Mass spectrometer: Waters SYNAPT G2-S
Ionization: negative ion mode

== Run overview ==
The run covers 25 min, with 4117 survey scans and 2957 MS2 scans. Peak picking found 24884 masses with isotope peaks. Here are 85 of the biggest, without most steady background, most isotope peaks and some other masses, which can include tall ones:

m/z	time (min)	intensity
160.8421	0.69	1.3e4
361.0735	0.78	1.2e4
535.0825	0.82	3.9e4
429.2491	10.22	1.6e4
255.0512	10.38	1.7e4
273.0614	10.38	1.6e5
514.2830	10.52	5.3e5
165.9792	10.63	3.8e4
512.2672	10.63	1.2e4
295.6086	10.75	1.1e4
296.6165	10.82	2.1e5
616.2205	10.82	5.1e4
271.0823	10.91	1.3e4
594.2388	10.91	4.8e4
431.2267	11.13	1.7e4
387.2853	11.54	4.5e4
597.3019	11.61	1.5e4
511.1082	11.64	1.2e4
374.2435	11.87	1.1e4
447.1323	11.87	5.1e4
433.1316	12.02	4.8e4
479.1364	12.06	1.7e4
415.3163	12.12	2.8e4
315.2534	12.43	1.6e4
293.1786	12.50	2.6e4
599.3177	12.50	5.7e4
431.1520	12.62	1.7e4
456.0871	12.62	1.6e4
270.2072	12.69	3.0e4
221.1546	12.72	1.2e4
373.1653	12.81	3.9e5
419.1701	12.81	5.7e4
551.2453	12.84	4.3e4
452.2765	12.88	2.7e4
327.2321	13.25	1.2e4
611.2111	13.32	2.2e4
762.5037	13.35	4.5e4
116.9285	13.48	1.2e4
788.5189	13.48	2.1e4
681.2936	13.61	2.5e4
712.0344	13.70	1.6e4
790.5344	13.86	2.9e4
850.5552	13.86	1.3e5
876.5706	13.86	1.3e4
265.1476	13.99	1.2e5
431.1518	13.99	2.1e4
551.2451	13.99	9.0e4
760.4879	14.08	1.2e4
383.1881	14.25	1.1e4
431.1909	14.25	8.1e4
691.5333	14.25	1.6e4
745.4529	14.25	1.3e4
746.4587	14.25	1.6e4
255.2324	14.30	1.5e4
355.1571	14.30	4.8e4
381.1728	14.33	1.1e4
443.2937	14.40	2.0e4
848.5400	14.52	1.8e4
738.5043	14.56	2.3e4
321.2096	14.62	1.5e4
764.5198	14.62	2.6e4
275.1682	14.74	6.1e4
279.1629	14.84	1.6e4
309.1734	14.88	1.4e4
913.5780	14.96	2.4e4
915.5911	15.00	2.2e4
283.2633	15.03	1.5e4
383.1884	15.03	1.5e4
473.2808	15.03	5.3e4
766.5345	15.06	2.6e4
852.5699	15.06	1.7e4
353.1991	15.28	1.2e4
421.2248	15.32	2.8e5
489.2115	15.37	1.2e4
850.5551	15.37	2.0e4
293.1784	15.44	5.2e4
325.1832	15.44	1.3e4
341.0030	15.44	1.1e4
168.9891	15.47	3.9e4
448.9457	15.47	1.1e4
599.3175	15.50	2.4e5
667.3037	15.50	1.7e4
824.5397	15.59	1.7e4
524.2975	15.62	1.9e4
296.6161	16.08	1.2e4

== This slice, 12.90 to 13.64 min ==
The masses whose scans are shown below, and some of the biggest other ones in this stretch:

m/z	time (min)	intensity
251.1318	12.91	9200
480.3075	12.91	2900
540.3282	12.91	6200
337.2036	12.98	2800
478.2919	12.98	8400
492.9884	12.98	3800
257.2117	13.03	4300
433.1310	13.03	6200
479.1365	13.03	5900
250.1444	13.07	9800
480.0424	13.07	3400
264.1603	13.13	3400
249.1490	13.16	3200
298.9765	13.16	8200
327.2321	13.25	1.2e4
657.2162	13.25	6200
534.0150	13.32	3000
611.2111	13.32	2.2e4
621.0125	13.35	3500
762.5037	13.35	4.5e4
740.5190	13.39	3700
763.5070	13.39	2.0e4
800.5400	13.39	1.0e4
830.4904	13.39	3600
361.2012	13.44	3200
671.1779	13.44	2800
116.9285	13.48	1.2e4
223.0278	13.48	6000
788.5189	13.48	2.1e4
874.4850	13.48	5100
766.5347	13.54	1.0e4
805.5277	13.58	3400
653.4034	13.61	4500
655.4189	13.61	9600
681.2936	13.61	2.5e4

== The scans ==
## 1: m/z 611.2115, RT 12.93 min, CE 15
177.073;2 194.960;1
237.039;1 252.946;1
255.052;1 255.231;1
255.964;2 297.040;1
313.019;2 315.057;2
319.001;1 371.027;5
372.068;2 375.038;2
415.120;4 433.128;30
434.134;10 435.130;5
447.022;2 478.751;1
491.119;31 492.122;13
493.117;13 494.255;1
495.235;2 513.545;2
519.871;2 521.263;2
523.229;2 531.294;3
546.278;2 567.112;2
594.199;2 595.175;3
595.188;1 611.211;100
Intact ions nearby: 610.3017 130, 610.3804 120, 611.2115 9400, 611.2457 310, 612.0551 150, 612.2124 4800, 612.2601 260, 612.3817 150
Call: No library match. Formula: undetermined.

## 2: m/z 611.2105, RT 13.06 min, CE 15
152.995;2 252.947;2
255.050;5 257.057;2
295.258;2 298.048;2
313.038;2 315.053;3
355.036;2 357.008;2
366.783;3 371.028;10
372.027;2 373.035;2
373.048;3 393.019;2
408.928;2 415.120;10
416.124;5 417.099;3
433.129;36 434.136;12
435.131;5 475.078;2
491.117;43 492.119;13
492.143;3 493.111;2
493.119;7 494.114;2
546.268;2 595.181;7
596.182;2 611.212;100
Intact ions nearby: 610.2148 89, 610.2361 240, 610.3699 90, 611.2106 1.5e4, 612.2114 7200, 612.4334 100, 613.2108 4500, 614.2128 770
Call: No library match. Formula: undetermined.

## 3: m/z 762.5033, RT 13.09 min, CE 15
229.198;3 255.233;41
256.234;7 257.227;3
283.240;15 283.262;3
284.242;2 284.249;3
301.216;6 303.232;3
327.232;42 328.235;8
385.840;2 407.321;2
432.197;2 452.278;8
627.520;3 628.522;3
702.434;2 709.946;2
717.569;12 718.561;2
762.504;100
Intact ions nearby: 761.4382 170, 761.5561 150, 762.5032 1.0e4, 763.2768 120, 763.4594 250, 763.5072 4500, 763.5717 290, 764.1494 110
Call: Likely the lipid PE 38:6 (C43H74NO8P, [M-H]-). Confidence 0.82.
Peak assignments:
  255.233: C16H31O2-
  257.227: C19H29-
  301.216: C20H29O2-
  303.232: C20H31O2-
  327.232: C22H31O2-
  762.504: precursor

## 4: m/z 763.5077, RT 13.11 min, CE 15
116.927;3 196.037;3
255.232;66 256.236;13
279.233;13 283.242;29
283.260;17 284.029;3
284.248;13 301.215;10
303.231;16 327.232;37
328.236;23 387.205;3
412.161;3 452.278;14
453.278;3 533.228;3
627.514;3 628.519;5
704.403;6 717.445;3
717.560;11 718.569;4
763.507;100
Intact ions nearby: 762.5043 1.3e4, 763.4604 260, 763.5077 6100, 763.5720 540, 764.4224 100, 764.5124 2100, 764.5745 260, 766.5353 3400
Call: Likely the lipid PE 38:6 (C43H74NO8P, [M-H]-). What was isolated is the M+1 isotope of that ion. Confidence 0.88.

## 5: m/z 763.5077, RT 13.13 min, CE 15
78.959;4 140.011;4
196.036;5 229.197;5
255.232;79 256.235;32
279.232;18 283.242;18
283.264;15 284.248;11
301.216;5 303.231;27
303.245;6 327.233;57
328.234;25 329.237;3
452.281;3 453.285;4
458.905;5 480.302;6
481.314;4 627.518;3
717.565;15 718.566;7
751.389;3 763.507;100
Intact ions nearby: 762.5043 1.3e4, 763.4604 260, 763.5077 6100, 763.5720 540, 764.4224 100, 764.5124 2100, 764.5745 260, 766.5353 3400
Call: Likely the lipid PE 38:6 (C43H74NO8P, [M-H]-). What was isolated is the M+1 isotope of that ion. Confidence 0.88.

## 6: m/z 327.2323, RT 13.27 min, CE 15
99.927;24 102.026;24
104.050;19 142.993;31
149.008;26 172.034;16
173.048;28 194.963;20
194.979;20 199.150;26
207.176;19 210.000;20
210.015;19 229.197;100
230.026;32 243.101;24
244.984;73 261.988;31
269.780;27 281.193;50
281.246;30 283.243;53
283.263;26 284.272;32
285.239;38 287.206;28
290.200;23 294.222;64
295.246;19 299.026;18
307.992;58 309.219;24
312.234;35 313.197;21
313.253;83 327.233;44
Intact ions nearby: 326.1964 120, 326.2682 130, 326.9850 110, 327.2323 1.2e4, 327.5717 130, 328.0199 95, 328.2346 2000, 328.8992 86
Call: Appears at about the same time as scan 3, whose fragments include this mass, so it may be a piece broken off in the ion source. Without that clue: Ion formula probably C22H31O2-. The call may need more than this one scan. Some main peaks are unassigned, so the spectrum may be mixed.

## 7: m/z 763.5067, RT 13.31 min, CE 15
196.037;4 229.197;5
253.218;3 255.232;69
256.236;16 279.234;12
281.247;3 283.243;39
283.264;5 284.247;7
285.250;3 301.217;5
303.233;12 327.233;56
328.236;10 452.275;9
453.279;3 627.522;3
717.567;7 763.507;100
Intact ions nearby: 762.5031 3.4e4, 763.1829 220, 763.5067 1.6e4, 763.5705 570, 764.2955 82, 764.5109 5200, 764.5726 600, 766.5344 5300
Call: Likely the lipid PE 38:6 (C43H74NO8P, [M-H]-). What was isolated is the M+1 isotope of that ion. Confidence 0.88.

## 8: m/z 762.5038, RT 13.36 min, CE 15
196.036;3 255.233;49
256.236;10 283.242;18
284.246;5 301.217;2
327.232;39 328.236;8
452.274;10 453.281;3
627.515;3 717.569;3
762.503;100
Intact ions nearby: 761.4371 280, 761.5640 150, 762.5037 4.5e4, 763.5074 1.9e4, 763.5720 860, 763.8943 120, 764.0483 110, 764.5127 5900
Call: Level 3: PE 16:0_22:6 | C43H74NO8P | [M-H]-.
Peak assignments:
  255.233: C16H31O2-
  283.242: C21H31-
  301.217: C20H29O2-
  762.503: precursor

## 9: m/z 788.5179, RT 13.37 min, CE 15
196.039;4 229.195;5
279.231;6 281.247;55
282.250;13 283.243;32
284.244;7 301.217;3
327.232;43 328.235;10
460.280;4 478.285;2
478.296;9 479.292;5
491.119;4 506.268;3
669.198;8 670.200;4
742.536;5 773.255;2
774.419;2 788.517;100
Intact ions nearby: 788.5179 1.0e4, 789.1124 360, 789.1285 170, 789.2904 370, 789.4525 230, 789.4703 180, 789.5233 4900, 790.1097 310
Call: C45H76NO8P, [M-H]-: PE 18:1_22:6 or an isomer (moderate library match). Belongs to phosphatidylethanolamine.
Peak assignments:
  281.247: C18H33O2-
  283.243: C21H31-
  327.232: C22H31O2-
  478.296: C30H40NO4-
  506.268: C27H41NO6P-
  788.517: precursor

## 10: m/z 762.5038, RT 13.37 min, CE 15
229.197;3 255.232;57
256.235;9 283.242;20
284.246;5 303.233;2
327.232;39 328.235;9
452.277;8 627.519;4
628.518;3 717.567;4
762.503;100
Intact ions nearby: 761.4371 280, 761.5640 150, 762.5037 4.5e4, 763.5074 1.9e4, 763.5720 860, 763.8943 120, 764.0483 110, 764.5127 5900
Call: C43H73NO8P-; most likely C43H74NO8P as [M-H]-. No structure assigned. Confidence 0.98. Likely class: Glycerophospholipids.
Peak assignments:
  229.197: C17H25-
  255.232: C16H31O2-
  283.242: C21H31-
  303.233: C20H31O2-
  327.232: C22H31O2-
  452.277: C21H43NO7P-
  762.503: precursor

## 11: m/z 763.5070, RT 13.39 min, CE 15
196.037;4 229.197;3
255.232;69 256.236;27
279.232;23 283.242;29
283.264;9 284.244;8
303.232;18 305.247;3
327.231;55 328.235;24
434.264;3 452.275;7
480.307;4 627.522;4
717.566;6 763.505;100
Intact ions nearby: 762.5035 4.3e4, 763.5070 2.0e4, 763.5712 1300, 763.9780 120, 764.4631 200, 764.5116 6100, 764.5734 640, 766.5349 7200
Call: Likely the lipid PE 38:6 (C43H74NO8P, [M-H]-). What was isolated is the M+1 isotope of that ion. Confidence 0.88.

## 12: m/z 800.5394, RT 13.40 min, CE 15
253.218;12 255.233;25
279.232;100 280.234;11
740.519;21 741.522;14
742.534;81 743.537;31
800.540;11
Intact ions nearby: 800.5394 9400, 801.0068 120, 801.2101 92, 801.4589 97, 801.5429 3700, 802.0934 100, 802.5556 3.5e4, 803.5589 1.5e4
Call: Lipid: PC 16:1_18:2 (C42H78NO8P, [M+HCOO]-).
Peak assignments:
  253.218: C16H29O2-
  255.233: C16H31O2-
  279.232: C18H31O2-
  740.519: C41H75NO8P- (C2H4O2 lost)
  800.540: precursor

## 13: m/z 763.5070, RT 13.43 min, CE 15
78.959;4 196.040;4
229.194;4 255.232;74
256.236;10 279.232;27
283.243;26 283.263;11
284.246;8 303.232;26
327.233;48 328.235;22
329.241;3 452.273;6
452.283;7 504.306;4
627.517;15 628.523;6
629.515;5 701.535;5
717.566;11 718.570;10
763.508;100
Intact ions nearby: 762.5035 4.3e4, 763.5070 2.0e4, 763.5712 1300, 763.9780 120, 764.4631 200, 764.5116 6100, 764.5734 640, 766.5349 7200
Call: Likely the lipid PE 38:6 (C43H74NO8P, [M-H]-). What was isolated is the M+1 isotope of that ion. Confidence 0.88.

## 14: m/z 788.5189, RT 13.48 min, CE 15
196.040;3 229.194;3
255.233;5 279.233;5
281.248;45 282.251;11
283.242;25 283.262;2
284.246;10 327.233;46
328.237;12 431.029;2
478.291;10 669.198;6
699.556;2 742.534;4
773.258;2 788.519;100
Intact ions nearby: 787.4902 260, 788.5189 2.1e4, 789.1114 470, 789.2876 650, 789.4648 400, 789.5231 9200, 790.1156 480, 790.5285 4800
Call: C45H75NO8P-; most likely C45H76NO8P as [M-H]-. No structure assigned. Confidence 0.98. Likely class: Glycerophospholipids.
Peak assignments:
  255.233: C16H31O2-
  279.233: C18H31O2-
  281.248: C18H33O2-
  283.242: C21H31-
  327.233: C22H31O2-
  788.519: precursor

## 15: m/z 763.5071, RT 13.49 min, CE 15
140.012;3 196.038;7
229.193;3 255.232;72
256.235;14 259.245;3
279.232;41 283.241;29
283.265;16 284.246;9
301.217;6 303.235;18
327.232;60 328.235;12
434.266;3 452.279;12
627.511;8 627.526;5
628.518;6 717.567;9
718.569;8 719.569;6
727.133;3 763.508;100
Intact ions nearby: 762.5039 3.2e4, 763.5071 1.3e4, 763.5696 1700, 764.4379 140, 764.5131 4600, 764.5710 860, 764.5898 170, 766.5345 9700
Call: Likely the lipid PE 38:6 (C43H74NO8P, [M-H]-). What was isolated is the M+1 isotope of that ion. Confidence 0.88.

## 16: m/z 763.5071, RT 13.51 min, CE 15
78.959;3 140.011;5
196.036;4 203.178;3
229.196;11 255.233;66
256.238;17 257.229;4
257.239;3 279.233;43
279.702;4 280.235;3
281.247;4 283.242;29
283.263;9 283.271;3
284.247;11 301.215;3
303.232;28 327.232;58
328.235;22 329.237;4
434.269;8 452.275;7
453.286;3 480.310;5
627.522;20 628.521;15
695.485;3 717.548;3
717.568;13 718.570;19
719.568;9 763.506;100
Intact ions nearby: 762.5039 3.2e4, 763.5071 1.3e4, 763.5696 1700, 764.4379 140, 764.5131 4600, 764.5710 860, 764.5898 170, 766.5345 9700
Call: Likely the lipid PE 38:6 (C43H74NO8P, [M-H]-). What was isolated is the M+1 isotope of that ion. Confidence 0.88.

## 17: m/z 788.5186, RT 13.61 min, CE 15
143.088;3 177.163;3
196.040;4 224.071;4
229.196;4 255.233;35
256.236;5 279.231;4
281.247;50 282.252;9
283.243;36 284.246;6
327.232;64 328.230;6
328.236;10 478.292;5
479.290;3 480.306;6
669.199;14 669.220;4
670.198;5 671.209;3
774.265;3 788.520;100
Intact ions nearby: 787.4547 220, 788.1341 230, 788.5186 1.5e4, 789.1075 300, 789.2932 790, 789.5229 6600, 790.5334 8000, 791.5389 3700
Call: Ion formula probably C45H75NO8P-. The call may need more than this one scan. Confidence 0.74.
Peak assignments:
  224.071: C14H10NO2-
  229.196: C17H25-
  255.233: C16H31O2-
  283.243: C21H31-
  327.232: C22H31O2-
  478.292: C23H45NO7P-
  788.520: precursor

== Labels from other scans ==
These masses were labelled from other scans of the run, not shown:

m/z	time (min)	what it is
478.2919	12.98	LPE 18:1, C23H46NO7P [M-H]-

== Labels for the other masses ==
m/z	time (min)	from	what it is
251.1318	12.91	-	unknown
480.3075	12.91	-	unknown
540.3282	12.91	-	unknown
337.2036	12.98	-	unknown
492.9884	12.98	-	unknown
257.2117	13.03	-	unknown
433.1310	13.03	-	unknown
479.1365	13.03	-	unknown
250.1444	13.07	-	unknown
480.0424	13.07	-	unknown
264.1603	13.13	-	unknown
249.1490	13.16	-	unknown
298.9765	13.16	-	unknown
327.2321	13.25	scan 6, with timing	C22H31O2-, probably an in-source fragment of the molecule that gives 762.5037 (likely PE 38:6)
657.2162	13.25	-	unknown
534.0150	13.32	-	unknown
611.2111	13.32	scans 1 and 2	unknown
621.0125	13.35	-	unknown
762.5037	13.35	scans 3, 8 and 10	likely PE 38:6, C43H74NO8P [M-H]-
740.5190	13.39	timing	probably an in-source fragment of the molecule that gives 800.5400 (PC 16:1_18:2)
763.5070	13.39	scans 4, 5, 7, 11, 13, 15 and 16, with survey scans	probably an isotope peak of 762.5037
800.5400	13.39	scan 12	PC 16:1_18:2, C42H78NO8P [M+HCOO]-
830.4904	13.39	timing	probably [M-H+HCOONa]- of the molecule that gives 762.5037 (likely PE 38:6)
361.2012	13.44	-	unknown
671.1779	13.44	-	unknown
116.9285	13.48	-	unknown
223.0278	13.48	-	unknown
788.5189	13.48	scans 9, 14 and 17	tentatively PE 18:1_22:6 or an isomer, C45H76NO8P [M-H]-
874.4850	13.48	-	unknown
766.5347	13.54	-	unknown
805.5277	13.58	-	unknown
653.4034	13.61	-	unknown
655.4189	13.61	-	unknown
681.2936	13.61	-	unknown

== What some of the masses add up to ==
- At 13.35 min, 3 masses probably come from one molecule, likely PE 38:6 (C43H74NO8P): 762.5037 [M-H]-, 830.4904 [M-H+HCOONa]- and 327.2321 fragment.
- At 13.39 min, 2 masses probably come from one molecule, PC 16:1_18:2 (C42H78NO8P): 800.5400 [M+HCOO]- and 740.5190 fragment.